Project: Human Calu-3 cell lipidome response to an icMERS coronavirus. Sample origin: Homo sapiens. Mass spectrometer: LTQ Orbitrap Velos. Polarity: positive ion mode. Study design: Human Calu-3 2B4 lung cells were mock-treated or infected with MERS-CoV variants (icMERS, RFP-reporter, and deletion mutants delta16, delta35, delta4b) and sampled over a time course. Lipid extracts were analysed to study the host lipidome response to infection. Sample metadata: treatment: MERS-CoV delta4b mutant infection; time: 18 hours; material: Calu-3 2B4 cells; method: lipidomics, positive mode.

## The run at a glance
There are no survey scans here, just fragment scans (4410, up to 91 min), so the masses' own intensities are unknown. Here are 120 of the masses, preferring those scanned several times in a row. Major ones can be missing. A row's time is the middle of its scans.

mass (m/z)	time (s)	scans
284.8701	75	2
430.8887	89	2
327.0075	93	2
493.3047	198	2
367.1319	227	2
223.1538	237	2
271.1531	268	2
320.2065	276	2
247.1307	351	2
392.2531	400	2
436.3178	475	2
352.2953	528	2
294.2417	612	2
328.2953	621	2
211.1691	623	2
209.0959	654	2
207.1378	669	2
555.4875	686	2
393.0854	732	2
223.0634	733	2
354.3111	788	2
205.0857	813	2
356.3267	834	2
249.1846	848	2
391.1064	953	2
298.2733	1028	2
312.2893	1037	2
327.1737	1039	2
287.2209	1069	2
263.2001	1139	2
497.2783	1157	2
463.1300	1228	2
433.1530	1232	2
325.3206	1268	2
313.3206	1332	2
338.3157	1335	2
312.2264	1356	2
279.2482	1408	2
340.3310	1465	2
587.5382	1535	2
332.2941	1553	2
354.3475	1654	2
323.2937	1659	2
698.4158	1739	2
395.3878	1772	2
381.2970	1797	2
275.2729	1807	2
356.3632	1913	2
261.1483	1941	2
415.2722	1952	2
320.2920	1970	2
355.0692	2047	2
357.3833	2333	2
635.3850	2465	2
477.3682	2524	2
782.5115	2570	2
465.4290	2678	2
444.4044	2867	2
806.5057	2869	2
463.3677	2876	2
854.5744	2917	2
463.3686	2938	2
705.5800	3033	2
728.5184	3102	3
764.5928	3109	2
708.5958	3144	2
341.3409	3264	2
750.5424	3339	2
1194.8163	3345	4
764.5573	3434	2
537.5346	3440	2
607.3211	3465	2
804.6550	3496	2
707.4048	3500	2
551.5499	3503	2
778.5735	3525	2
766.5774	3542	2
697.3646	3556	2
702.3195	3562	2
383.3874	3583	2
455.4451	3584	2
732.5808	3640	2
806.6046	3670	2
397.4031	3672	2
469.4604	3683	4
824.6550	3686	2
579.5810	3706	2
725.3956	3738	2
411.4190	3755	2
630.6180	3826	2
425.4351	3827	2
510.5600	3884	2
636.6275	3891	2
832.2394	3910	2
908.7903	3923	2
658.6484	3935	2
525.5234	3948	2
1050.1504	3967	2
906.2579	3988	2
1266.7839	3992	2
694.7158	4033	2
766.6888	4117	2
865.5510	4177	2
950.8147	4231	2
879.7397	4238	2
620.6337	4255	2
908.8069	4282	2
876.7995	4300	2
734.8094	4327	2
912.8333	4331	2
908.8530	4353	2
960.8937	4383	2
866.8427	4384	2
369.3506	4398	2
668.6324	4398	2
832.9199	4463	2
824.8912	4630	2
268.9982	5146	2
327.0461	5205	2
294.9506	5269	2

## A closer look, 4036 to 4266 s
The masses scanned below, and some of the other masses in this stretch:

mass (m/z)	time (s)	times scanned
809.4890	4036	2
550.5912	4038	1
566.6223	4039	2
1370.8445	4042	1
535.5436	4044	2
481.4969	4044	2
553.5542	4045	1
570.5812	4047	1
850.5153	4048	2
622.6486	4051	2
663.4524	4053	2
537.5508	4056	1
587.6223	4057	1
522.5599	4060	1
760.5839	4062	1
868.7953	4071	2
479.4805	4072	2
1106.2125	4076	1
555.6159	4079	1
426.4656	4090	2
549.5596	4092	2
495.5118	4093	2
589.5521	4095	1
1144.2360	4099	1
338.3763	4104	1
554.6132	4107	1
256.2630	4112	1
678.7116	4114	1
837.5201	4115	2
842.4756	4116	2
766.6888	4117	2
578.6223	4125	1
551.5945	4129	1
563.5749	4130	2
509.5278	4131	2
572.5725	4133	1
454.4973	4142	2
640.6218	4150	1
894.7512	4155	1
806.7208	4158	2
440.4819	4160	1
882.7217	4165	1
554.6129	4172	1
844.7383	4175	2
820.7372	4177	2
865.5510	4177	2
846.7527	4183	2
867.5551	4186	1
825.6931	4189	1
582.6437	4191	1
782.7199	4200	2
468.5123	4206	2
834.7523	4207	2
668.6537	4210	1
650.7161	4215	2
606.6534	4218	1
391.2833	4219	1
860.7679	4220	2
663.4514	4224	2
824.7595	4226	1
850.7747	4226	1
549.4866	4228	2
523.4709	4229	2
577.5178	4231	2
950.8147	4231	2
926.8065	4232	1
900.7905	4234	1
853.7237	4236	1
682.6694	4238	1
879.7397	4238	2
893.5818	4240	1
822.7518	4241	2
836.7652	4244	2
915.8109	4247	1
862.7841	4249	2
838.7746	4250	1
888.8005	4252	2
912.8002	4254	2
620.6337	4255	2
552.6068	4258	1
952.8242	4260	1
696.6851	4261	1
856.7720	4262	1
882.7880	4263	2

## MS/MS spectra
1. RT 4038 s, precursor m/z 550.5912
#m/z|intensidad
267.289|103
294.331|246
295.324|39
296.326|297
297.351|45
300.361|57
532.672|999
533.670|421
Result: The ion is C37H76NO+. A better scan would help confirm this.

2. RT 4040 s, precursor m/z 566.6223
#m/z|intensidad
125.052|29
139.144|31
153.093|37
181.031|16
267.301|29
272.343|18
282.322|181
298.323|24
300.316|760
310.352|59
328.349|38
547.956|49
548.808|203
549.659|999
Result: Ion formula probably C38H80NO+. A better scan would help confirm this. Much of the strong signal is not assigned to this ion.

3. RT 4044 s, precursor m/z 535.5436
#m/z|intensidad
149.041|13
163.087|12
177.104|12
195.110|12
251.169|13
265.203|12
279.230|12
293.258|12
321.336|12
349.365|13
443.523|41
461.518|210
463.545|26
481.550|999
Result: Reads as inorganic or metal-containing ion.

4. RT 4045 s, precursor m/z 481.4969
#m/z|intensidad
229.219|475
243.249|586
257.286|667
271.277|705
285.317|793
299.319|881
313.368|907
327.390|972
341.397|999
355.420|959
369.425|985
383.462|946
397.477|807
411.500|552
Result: Ion formula probably C32H65O2+. A better scan would help confirm this. Much of the strong signal is not assigned to this ion.

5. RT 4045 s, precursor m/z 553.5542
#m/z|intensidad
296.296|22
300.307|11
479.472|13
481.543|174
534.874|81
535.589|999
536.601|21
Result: Reads as inorganic or metal-containing ion.

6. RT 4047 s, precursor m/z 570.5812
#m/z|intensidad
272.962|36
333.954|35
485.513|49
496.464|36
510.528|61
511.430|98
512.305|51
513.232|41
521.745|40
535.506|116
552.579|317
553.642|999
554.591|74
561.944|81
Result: Ion formula probably C36H76NO3+. A better scan would help confirm this.

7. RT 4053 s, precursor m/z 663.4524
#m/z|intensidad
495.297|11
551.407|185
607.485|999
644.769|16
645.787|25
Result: The ion is C42H64O4P+. A better scan would help confirm this. Much of the strong signal is not assigned to this ion.

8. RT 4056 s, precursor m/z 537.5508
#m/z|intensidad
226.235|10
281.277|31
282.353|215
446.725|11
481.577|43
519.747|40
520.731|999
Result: Reads as inorganic or metal-containing ion.

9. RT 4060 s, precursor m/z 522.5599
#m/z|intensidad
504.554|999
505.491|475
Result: Ion formula probably C35H72NO+. A better scan would help confirm this.

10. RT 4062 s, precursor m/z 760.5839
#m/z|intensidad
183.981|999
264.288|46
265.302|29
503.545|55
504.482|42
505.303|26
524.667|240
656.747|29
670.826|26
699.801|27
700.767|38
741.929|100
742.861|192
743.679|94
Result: The ion is C42H83NO8P+. A better scan would help confirm this.

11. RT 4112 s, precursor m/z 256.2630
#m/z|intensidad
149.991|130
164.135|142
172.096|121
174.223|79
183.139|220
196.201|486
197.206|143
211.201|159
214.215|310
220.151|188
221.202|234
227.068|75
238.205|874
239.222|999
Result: Ion formula probably C16H34NO+. Much of the strong signal is not assigned to this ion.

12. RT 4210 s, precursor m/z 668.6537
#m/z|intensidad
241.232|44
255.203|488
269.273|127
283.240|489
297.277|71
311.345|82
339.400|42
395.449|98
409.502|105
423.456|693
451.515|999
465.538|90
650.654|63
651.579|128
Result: Ion formula probably C42H86NO4+.

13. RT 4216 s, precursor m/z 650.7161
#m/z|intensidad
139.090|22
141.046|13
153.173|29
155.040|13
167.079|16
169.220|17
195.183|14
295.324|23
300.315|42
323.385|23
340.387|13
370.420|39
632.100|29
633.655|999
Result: Reads as inorganic or metal-containing ion. A better scan would help confirm this.

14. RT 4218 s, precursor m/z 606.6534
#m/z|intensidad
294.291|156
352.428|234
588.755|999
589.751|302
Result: Reads as inorganic or metal-containing ion.

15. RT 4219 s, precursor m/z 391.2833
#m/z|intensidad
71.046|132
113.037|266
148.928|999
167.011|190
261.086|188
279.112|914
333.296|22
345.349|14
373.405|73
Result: Ion formula probably C24H39O4+. A better scan would help confirm this. Much of the strong signal is not assigned to this ion.

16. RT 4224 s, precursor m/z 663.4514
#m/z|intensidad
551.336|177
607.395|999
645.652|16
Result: The ion is C42H64O4P+. A better scan would help confirm this.

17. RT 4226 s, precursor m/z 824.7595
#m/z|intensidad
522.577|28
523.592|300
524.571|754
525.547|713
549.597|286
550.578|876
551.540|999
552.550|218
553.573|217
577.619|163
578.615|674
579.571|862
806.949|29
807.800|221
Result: Ion formula probably C51H100NO6+. The selected precursor is its M+2 isotope peak.

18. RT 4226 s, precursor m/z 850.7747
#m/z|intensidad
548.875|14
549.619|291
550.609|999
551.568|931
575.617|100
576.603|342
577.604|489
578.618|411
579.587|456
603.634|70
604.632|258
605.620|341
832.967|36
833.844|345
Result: Ion formula probably C53H102NO6+. The selected precursor is its M+2 isotope peak.

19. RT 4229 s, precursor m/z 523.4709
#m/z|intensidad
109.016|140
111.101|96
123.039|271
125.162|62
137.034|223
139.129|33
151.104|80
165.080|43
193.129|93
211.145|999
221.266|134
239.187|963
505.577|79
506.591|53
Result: The ion is C33H63O4+. A better scan would help confirm this. Much of the strong signal is not assigned to this ion.

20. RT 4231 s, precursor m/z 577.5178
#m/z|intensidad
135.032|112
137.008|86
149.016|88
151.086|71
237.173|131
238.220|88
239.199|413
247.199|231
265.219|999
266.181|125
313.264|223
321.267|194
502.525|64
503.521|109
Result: Ion formula probably C37H69O4+. A better scan would help confirm this.

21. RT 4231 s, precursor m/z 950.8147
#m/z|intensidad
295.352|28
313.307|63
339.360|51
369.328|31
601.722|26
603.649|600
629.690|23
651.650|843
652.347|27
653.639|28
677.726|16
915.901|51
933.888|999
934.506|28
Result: The ion is C61H108NO6+. A better scan would help confirm this.

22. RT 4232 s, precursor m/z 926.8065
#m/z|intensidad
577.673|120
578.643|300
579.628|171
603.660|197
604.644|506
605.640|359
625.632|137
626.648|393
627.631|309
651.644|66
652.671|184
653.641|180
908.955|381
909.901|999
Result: Ion formula probably C59H106NO6+. The selected precursor is its M+2 isotope peak.

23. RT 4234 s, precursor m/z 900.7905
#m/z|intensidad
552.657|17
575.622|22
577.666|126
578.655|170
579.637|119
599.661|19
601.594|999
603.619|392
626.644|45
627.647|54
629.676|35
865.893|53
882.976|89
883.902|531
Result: Ion formula probably C57H104NO6+. The selected precursor is its M+2 isotope peak.

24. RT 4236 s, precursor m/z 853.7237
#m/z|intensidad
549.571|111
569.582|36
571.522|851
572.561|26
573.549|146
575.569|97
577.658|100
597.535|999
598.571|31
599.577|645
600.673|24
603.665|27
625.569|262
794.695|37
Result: The ion is C53H98NaO6+. A better scan would help confirm this.

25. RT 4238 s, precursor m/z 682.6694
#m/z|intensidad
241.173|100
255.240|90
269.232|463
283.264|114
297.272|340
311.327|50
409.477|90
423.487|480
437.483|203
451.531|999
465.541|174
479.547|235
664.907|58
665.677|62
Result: Ion formula probably C43H88NO4+. A better scan would help confirm this. Much of the strong signal is not assigned to this ion.

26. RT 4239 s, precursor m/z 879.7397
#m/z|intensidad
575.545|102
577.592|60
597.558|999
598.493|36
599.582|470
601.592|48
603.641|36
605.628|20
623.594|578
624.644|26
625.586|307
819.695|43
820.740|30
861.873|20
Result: Ion formula probably C57H99O6+. A better scan would help confirm this.

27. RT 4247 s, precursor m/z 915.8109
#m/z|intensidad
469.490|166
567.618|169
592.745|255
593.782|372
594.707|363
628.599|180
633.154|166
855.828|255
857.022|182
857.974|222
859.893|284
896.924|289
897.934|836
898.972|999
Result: Ion formula probably C57H107N2O6+. Another ion of the same compound would help confirm this.

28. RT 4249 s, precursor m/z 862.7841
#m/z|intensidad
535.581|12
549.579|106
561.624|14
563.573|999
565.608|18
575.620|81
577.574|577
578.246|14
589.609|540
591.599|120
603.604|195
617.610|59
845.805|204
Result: The ion is C54H104NO6+. A better scan would help confirm this.

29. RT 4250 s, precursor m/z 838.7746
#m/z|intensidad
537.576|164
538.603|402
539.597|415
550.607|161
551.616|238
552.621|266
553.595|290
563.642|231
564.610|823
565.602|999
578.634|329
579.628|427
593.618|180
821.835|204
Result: Ion formula probably C52H102NO6+. The selected precursor is its M+2 isotope peak.

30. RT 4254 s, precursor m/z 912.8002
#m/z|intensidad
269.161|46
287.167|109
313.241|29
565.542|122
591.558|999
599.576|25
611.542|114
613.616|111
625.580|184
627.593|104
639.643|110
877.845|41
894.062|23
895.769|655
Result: Ion formula probably C58H106NO6+.
Fragment ions:
287.167 C21H21N+•
611.542 C41H71O3+
613.616 C42H79NO+•
625.580 C42H75NO2+•
627.593 C39H79O5+
639.643 C45H83O+

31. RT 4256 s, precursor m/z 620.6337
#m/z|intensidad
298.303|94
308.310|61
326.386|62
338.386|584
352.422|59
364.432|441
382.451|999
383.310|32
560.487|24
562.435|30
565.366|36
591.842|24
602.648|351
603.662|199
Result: The ion is C41H82NO2+. A better scan would help confirm this.

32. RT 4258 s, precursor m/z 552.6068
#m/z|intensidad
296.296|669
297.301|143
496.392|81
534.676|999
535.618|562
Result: Ion formula probably C37H78NO+.

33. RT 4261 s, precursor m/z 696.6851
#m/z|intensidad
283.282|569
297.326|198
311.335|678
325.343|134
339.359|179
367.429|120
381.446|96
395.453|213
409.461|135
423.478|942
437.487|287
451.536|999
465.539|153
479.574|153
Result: Ion formula probably C44H90NO4+. A better scan would help confirm this.

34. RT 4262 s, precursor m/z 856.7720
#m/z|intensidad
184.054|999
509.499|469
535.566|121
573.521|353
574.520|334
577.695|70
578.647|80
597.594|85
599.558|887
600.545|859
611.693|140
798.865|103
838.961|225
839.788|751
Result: Ion formula probably C55H102NO5+. A better scan would help confirm this.

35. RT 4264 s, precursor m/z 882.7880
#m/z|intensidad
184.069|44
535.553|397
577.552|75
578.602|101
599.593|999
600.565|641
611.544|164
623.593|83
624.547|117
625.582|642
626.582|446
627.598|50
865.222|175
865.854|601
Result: Ion formula probably C57H104NO5+. A better scan would help confirm this.

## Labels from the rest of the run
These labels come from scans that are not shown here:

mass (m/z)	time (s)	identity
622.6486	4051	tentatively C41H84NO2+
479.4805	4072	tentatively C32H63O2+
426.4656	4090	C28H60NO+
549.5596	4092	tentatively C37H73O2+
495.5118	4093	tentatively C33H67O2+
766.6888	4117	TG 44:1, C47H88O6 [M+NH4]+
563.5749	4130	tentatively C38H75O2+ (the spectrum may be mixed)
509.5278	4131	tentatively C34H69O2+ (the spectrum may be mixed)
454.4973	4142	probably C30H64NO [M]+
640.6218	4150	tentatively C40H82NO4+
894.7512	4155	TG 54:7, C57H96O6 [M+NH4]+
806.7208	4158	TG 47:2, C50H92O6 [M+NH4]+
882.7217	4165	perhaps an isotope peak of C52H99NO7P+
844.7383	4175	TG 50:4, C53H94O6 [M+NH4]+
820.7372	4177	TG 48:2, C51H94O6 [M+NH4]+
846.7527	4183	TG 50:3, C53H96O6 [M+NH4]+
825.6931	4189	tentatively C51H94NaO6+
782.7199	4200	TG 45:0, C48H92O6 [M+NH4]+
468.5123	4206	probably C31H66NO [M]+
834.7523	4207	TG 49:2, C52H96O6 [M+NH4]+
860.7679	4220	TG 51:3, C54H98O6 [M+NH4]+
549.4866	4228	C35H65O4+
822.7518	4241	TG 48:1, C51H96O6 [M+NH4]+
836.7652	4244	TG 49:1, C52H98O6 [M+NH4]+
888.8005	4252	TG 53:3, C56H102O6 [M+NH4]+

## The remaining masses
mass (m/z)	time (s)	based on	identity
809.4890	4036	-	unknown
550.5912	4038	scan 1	probably C37H76NO+
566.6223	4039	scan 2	tentatively C38H80NO+ (the spectrum may be mixed)
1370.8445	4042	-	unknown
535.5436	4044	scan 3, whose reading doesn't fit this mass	unknown
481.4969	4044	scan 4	tentatively C32H65O2+ (the spectrum may be mixed)
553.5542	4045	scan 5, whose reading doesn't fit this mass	unknown
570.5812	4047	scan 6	tentatively C36H76NO3+
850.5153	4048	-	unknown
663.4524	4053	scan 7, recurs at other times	probably C42H64O4P+ (the spectrum may be mixed) (perhaps background, or a peak's tail)
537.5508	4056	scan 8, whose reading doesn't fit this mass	unknown
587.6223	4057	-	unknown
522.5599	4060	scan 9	tentatively C35H72NO+
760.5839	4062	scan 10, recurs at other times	probably C42H83NO8P+ (perhaps background, or a peak's tail)
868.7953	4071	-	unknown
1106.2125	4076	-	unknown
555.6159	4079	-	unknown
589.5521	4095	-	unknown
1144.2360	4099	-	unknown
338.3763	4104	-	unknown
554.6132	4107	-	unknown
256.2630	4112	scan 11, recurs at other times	tentatively C16H34NO+ (the spectrum may be mixed) (perhaps background, or a peak's tail)
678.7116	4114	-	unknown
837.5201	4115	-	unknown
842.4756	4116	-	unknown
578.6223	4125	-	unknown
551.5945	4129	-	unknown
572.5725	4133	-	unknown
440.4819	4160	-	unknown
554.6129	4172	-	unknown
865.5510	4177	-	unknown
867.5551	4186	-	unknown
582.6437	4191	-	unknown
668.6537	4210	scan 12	tentatively C42H86NO4+
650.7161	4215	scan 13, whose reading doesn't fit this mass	unknown
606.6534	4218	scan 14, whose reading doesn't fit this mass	unknown
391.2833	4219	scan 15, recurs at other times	tentatively C24H39O4+ (the spectrum may be mixed) (perhaps background, or a peak's tail)
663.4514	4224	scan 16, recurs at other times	probably C42H64O4P+ (perhaps background, or a peak's tail)
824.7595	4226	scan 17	perhaps an isotope peak of C51H100NO6+
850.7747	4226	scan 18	perhaps an isotope peak of C53H102NO6+
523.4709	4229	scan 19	probably C33H63O4+ (the spectrum may be mixed)
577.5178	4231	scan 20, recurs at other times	tentatively C37H69O4+ (perhaps background, or a peak's tail)
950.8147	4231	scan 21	probably C61H108NO6+
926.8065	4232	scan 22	perhaps an isotope peak of C59H106NO6+
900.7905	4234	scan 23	perhaps an isotope peak of C57H104NO6+
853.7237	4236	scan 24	probably C53H98NaO6+
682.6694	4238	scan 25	tentatively C43H88NO4+ (the spectrum may be mixed)
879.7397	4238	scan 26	tentatively C57H99O6+
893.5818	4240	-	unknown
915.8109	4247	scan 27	tentatively C57H107N2O6+
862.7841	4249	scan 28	probably C54H104NO6+
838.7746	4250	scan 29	perhaps an isotope peak of C52H102NO6+
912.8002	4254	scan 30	tentatively C58H106NO6+
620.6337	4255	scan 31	probably C41H82NO2+
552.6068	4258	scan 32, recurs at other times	tentatively C37H78NO+ (perhaps background, or a peak's tail)
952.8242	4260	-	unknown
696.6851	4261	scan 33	tentatively C44H90NO4+
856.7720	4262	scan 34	tentatively C55H102NO5+
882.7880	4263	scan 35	tentatively C57H104NO5+